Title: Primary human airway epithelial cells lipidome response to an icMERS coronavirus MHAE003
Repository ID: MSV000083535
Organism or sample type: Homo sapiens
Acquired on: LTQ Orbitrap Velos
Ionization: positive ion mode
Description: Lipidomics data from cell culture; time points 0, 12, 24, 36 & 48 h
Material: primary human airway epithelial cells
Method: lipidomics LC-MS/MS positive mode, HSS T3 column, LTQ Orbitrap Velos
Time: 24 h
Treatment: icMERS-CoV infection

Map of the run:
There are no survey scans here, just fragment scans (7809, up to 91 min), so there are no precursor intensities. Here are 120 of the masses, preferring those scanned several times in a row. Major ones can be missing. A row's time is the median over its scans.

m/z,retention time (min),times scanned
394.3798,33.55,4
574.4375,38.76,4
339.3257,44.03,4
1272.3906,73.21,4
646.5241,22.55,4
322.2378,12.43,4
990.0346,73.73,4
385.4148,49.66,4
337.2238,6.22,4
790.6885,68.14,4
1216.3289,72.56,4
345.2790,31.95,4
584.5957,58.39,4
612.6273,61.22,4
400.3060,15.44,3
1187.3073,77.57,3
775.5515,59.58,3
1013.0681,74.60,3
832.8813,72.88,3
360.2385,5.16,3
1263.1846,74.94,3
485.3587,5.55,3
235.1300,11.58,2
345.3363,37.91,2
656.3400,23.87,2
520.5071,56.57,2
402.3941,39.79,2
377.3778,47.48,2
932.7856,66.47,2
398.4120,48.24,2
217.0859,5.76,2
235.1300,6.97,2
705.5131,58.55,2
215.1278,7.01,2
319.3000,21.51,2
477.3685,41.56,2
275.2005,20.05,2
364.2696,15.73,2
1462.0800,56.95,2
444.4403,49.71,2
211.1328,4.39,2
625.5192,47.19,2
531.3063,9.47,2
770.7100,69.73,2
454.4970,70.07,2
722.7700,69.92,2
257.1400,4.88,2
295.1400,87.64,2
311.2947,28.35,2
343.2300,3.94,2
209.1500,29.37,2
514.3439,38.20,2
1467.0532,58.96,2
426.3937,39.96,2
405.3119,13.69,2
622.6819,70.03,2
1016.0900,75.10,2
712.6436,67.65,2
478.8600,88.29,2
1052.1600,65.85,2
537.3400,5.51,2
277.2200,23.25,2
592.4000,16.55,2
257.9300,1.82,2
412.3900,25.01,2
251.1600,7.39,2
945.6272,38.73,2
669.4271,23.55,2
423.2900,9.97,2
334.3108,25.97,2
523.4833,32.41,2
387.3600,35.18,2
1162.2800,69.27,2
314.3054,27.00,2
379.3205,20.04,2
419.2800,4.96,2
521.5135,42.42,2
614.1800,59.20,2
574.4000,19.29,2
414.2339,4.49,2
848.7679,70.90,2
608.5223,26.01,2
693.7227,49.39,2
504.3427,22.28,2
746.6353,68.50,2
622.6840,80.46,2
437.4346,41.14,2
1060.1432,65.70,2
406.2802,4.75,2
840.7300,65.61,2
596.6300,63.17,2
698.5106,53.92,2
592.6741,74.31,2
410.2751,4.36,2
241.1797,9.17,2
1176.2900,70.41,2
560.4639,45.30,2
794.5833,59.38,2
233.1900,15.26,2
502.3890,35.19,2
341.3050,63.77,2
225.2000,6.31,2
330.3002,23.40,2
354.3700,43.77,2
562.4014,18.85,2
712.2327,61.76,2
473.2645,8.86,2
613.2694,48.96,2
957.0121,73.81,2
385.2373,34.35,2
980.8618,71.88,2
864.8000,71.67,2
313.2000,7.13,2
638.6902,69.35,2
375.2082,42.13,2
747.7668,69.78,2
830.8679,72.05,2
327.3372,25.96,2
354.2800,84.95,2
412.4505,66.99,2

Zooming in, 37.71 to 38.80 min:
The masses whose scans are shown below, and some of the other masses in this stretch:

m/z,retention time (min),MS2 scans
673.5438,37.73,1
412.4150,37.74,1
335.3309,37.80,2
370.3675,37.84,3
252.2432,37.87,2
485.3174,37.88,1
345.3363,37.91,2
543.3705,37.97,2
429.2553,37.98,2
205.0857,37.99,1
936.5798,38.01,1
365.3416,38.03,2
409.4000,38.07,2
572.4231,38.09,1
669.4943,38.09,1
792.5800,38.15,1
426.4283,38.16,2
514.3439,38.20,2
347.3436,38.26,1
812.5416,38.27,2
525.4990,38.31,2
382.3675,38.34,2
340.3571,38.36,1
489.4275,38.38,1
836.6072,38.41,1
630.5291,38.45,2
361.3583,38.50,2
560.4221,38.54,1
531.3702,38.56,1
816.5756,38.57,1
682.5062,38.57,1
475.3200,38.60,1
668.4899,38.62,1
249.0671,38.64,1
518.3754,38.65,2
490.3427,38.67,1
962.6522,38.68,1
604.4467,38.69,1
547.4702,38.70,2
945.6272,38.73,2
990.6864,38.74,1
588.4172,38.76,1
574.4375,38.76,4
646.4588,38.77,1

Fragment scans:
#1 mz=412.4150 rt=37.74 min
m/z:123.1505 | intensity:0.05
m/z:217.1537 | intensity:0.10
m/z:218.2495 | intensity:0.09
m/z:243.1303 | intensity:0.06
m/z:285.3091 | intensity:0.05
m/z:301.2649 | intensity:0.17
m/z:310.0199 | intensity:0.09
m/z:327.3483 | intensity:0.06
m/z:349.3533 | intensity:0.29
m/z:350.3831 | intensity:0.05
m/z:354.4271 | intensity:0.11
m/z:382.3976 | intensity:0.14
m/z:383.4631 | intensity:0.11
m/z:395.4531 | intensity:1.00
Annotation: Ion formula probably C26H54NO2+. A better scan would help confirm this. Some main peaks are unassigned, so the spectrum may be mixed.

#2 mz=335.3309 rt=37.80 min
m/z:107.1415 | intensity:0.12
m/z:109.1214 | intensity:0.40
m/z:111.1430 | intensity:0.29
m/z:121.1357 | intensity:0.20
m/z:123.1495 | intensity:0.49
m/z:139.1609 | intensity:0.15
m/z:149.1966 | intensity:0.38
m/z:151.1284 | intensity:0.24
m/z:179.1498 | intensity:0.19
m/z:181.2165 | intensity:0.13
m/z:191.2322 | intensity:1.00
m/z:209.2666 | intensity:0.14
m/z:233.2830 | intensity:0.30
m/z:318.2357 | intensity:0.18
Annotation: The ion is C23H43O+. A better scan would help confirm this. Some main peaks are unassigned, so the spectrum may be mixed.

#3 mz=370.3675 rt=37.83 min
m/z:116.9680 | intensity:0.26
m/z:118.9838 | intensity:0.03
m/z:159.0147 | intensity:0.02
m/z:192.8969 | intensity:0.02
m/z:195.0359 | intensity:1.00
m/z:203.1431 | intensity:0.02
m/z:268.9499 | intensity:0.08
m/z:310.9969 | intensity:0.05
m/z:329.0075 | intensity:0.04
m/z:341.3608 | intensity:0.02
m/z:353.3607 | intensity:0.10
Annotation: Ion formula probably C23H48NO2+. A better scan would help confirm this. Some main peaks are unassigned, so the spectrum may be mixed.

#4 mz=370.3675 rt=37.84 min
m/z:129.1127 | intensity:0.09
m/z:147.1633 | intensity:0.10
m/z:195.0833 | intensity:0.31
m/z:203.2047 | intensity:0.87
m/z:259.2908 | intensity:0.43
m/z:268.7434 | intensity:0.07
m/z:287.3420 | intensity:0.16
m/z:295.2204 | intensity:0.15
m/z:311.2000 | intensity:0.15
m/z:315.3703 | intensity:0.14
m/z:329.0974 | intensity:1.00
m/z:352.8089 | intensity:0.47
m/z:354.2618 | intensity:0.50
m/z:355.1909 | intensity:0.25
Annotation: Ion formula probably C23H48NO2+. Some main peaks are unassigned, so the spectrum may be mixed.

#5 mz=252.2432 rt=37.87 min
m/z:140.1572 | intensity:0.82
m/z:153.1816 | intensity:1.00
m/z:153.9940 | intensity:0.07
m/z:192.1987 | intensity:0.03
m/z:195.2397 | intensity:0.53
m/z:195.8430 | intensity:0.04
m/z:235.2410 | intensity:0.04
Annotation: The ion is C15H30N3+. A better scan would help confirm this. Some main peaks are unassigned, so the spectrum may be mixed.

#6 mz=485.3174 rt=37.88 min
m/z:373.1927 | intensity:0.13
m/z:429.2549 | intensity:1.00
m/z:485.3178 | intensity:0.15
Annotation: Ion formula probably C30H46O3P+. Confidence 0.60. Likely class: Benzene and substituted derivatives.
Peak formulas, by exact mass: 485.3178 precursor; 429.2549 C26H38O3P+ loss of C4H8; 373.1927 C22H30O3P+ loss of C8H16

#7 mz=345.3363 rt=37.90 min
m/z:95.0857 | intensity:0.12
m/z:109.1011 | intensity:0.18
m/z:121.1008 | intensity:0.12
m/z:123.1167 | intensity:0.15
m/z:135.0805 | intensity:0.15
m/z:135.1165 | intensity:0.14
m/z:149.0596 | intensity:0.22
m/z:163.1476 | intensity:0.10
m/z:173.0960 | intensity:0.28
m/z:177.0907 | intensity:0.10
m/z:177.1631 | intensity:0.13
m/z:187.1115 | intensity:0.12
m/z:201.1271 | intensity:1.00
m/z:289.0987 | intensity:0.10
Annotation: Ion formula probably C21H45O3+. A better scan would help confirm this.

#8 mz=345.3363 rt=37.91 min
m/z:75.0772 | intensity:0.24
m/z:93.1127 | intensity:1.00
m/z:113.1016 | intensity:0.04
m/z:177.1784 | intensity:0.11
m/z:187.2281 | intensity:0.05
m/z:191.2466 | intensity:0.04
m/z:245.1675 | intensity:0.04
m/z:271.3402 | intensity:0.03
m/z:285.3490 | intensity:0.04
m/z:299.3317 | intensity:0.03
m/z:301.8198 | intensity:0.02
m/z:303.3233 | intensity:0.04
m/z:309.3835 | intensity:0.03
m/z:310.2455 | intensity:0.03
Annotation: Ion formula probably C21H45O3+. A better scan would help confirm this. Some main peaks are unassigned, so the spectrum may be mixed.

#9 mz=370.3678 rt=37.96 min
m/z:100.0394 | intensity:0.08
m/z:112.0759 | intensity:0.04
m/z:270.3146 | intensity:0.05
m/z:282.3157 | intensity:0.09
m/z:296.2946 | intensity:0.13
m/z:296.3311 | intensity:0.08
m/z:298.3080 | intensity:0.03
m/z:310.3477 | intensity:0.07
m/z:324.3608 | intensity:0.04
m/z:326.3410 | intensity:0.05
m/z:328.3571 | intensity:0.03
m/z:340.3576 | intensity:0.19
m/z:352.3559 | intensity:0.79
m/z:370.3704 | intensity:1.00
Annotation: Tentatively 3-hydroxyoctadecanoyl amylamine, CCCCCCCCCCCCCCCC(O)CC(=O)NCCCCC or a related isomer (C23H47NO2, [M+H]+). A better scan would help confirm this. Confidence 0.52.
Peak formulas, by exact mass: 370.3704 precursor; 352.3559 C23H46NO+ loss of H2O; 340.3576 C22H46NO+ loss of CH2O; 328.3571 C21H46NO+ loss of C2H2O; 326.3410 C21H44NO+ loss of C2H4O; 324.3608 C22H46N+ loss of CH2O2; 310.3477 C21H44N+ loss of C2H4O2; 296.3311 C20H42N+ loss of C3H6O2; 296.2946 C19H38NO+ loss of C4H10O; 282.3157 C19H40N+ loss of C4H8O2; 270.3146 C18H40N+ loss of C5H8O2; 112.0759 C6H10NO+

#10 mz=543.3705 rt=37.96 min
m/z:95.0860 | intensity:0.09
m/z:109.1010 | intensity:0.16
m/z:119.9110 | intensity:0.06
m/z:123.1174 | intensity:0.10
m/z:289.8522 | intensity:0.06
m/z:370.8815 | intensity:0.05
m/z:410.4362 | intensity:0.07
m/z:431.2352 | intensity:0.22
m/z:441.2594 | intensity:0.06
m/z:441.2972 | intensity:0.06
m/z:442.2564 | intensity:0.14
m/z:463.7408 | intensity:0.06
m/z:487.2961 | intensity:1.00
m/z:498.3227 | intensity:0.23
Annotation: Low-mass fragments fit 123.1174 C9H15+, 109.1010 C8H13+, 95.0860 C7H11+.

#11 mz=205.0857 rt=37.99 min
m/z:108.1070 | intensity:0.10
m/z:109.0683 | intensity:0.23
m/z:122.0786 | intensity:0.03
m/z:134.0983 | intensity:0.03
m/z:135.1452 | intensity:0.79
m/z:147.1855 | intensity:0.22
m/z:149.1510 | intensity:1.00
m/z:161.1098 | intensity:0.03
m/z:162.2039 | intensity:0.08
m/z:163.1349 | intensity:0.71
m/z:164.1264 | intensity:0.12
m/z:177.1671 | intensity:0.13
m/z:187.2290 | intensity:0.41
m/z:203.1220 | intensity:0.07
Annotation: Ion formula probably C12H13O3+. A better scan would help confirm this. Some main peaks are unassigned, so the spectrum may be mixed.

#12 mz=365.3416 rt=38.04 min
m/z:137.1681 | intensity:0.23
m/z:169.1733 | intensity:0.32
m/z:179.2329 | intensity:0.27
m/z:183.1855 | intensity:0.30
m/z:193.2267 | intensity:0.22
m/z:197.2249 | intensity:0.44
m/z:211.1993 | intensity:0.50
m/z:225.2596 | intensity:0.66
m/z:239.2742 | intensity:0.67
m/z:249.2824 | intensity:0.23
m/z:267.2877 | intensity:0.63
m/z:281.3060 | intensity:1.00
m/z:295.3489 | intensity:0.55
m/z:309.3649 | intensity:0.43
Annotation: The ion is C24H45O2+. A better scan would help confirm this. Some main peaks are unassigned, so the spectrum may be mixed.

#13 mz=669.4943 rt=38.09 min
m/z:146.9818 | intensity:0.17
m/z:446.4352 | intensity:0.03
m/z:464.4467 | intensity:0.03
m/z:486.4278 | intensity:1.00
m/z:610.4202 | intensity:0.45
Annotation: A weak lead: SM 30:1;O2, C35H71N2O6P, [M+Na]+. Confidence 0.54.
Peak formulas, by exact mass: 610.4202 C32H62NNaO6P+ loss of C3H9N; 146.9818 C2H5NaO4P+

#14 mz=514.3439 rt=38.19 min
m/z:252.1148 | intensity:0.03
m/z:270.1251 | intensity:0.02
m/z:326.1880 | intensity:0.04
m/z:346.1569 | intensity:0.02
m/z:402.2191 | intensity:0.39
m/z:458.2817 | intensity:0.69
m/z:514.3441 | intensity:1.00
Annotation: Losses from the precursor: C4H8 to 458.2817. Tentative formulas, best first: C31H49NO3P+ 0.11.

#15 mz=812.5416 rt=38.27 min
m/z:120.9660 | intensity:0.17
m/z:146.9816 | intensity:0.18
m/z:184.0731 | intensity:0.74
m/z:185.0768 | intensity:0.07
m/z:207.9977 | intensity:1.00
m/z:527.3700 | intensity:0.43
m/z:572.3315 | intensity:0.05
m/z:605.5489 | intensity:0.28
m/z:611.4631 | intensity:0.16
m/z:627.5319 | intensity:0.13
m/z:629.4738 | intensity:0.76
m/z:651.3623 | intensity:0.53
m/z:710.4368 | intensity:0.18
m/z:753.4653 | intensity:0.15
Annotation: A weak lead: PS 38:4, C44H78NO10P, [M+H]+. Confidence 0.50.
Peak formulas, by exact mass: 753.4653 C41H70O10P+ loss of C3H9N; 710.4368 C38H65NO9P+ loss of C6H14O; 627.5319 C41H71O4+ loss of C3H8NO6P; 605.5489 C39H73O4+; 572.3315 C29H51NO8P+; 184.0731 C5H15NO4P+

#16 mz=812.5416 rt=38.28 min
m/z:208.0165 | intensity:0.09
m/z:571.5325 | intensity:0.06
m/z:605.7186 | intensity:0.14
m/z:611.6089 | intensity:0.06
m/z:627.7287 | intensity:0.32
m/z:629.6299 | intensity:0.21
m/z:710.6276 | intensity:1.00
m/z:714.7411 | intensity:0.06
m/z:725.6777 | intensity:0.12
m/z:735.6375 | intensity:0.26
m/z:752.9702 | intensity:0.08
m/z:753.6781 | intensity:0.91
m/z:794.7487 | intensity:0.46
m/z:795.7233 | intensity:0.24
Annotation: Ion formula probably C44H79NO10P+. Some main peaks are unassigned, so the spectrum may be mixed.

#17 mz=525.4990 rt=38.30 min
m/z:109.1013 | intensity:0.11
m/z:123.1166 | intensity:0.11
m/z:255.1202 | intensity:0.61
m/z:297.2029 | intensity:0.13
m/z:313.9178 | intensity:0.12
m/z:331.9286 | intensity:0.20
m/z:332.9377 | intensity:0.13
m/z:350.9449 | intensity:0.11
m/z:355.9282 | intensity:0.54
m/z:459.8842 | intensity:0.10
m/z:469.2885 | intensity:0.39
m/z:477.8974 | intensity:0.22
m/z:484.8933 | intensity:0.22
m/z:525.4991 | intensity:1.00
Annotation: Low-mass fragments fit 123.1166 C9H15+, 109.1013 C8H13+.

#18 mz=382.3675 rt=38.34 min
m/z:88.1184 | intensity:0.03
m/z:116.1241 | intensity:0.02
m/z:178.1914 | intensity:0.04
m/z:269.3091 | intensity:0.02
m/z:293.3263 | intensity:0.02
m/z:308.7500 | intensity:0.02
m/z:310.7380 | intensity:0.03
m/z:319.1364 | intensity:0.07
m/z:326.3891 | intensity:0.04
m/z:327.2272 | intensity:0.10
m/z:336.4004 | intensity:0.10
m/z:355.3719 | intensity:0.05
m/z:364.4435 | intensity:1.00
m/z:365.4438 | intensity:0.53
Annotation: Ion formula probably C24H48NO2+. Some main peaks are unassigned, so the spectrum may be mixed.

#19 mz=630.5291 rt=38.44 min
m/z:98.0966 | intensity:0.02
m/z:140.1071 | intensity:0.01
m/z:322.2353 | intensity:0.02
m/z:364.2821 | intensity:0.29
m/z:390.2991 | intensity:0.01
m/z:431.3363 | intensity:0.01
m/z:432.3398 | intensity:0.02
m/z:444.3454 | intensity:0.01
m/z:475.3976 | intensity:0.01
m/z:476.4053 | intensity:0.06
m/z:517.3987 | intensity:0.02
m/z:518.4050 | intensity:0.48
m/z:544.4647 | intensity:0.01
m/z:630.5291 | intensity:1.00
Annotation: Likely inorganic or metal-containing ion. A better scan would help confirm this. Confidence 0.78.

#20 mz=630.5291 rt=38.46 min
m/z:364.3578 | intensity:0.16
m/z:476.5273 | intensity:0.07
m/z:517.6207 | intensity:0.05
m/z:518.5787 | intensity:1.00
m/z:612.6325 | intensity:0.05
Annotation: Ion formula probably C36H72NO7+. Some main peaks are unassigned, so the spectrum may be mixed.

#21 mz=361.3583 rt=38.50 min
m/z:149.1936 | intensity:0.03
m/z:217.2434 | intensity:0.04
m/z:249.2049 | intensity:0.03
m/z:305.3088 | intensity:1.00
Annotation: Tentative formulas, best first: C24H45N2+ 0.25.

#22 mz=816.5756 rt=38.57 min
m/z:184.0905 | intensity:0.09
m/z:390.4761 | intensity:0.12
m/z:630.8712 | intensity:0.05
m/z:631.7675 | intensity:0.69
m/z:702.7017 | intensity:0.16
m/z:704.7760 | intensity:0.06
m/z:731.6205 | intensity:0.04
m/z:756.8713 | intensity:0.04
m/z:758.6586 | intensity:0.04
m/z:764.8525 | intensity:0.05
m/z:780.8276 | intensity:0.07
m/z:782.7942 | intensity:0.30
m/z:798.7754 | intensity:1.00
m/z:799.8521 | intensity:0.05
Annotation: Ion formula probably C44H83NO10P+. A better scan would help confirm this. Some main peaks are unassigned, so the spectrum may be mixed.

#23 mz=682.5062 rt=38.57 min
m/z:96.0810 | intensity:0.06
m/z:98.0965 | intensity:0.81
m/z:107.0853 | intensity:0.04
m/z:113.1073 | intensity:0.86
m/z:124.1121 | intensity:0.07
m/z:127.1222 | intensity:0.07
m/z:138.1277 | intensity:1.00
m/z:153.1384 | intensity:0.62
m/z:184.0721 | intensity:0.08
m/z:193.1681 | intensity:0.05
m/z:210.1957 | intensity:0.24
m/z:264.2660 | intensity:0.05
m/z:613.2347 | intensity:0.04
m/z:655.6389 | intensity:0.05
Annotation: Low-mass fragments fit 153.1384 C9H17N2+, 138.1277 C9H16N+, 127.1222 C7H15N2+, 124.1121 C8H14N+, 113.1073 C6H13N2+, 98.0965 C6H12N+, 96.0810 C6H10N+.

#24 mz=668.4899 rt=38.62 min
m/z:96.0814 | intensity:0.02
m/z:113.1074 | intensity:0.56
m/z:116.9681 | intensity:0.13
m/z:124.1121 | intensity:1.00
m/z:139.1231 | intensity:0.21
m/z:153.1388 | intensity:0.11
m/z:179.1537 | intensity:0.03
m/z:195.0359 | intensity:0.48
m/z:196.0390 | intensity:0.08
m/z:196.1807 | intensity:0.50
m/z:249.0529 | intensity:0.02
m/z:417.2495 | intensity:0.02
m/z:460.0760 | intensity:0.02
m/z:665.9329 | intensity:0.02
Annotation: Low-mass fragments fit 153.1388 C9H17N2+, 139.1231 C8H15N2+, 124.1121 C8H14N+, 113.1074 C6H13N2+.

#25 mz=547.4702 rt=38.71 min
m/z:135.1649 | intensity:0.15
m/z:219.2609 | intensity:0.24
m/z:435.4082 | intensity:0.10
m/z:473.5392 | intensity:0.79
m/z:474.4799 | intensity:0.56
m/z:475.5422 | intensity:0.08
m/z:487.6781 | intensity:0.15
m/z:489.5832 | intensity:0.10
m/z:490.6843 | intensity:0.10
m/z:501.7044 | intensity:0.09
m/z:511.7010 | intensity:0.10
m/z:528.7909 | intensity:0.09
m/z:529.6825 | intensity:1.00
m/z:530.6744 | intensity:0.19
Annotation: The ion is C35H63O4+. A better scan would help confirm this.

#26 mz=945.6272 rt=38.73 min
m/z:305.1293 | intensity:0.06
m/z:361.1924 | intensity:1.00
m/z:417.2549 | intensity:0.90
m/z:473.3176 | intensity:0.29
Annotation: Ion formula probably C58H91O6P2+. Confidence 0.65. Likely class: Benzene and substituted derivatives.
Candidates for C29H45O3P [2M+H]+, with the chance of each: 0.29 bis(2,4-ditert-butylphenyl) methyl phosphite, COP(Oc1ccc(C(C)(C)C)cc1C(C)(C)C)Oc1ccc(C(C)(C)C)cc1C(C)(C)C; 0.11 CC(C)(C)c1ccc(OP(C)(=O)Oc2ccc(C(C)(C)C)cc2C(C)(C)C)c(C(C)(C)C)c1; 0.60 not listed

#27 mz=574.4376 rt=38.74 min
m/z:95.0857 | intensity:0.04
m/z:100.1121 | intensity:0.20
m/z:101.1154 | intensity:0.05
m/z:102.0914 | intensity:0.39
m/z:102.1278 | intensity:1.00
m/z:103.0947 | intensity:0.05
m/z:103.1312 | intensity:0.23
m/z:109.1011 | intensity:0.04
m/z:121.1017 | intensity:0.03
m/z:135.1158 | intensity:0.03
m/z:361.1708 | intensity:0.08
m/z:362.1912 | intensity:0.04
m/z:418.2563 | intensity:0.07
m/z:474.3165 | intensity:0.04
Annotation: Low-mass fragments fit 102.1278 C6H16N+, 100.1121 C6H14N+.

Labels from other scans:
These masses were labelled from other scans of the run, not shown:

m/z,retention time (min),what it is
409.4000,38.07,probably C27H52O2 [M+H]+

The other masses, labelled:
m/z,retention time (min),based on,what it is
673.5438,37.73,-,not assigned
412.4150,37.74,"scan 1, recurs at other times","tentatively C26H54NO2+ (the spectrum may be mixed) (perhaps background, or a peak's tail)"
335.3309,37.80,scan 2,probably C23H43O+ (the spectrum may be mixed)
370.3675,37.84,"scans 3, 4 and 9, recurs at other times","tentatively 3-hydroxyoctadecanoyl amylamine or an isomer, C23H47NO2 [M+H]+ (perhaps background, or a peak's tail)"
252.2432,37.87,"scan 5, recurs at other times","probably C15H30N3+ (the spectrum may be mixed) (perhaps background, or a peak's tail)"
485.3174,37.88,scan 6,tentatively C30H46O3P+
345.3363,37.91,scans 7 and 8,tentatively C21H45O3+
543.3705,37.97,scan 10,not assigned
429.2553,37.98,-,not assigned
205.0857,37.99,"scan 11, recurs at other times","tentatively C12H13O3+ (the spectrum may be mixed) (perhaps background, or a peak's tail)"
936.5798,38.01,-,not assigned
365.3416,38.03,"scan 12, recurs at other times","probably C24H45O2+ (the spectrum may be mixed) (perhaps background, or a peak's tail)"
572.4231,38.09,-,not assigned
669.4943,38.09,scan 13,"tentatively SM 30:1;O2, C35H71N2O6P [M+Na]+"
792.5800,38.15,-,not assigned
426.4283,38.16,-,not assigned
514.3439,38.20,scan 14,not assigned
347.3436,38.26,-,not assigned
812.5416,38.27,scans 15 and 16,"tentatively PS 38:4, C44H78NO10P [M+H]+"
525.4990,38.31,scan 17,not assigned
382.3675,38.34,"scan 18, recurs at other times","tentatively C24H48NO2+ (the spectrum may be mixed) (perhaps background, or a peak's tail)"
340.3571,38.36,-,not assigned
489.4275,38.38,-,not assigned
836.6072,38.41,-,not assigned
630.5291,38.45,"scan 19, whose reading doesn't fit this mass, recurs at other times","not assigned (perhaps background, or a peak's tail)"
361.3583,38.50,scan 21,not assigned
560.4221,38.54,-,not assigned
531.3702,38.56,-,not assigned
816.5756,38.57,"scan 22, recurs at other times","tentatively C44H83NO10P+ (the spectrum may be mixed) (perhaps background, or a peak's tail)"
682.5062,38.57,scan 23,not assigned
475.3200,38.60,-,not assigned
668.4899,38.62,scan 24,not assigned
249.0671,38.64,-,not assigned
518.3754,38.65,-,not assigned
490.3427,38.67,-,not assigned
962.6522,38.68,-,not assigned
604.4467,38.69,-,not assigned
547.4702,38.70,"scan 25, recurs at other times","probably C35H63O4+ (perhaps background, or a peak's tail)"
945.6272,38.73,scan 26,tentatively C58H91O6P2+
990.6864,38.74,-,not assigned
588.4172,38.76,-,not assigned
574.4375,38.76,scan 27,not assigned
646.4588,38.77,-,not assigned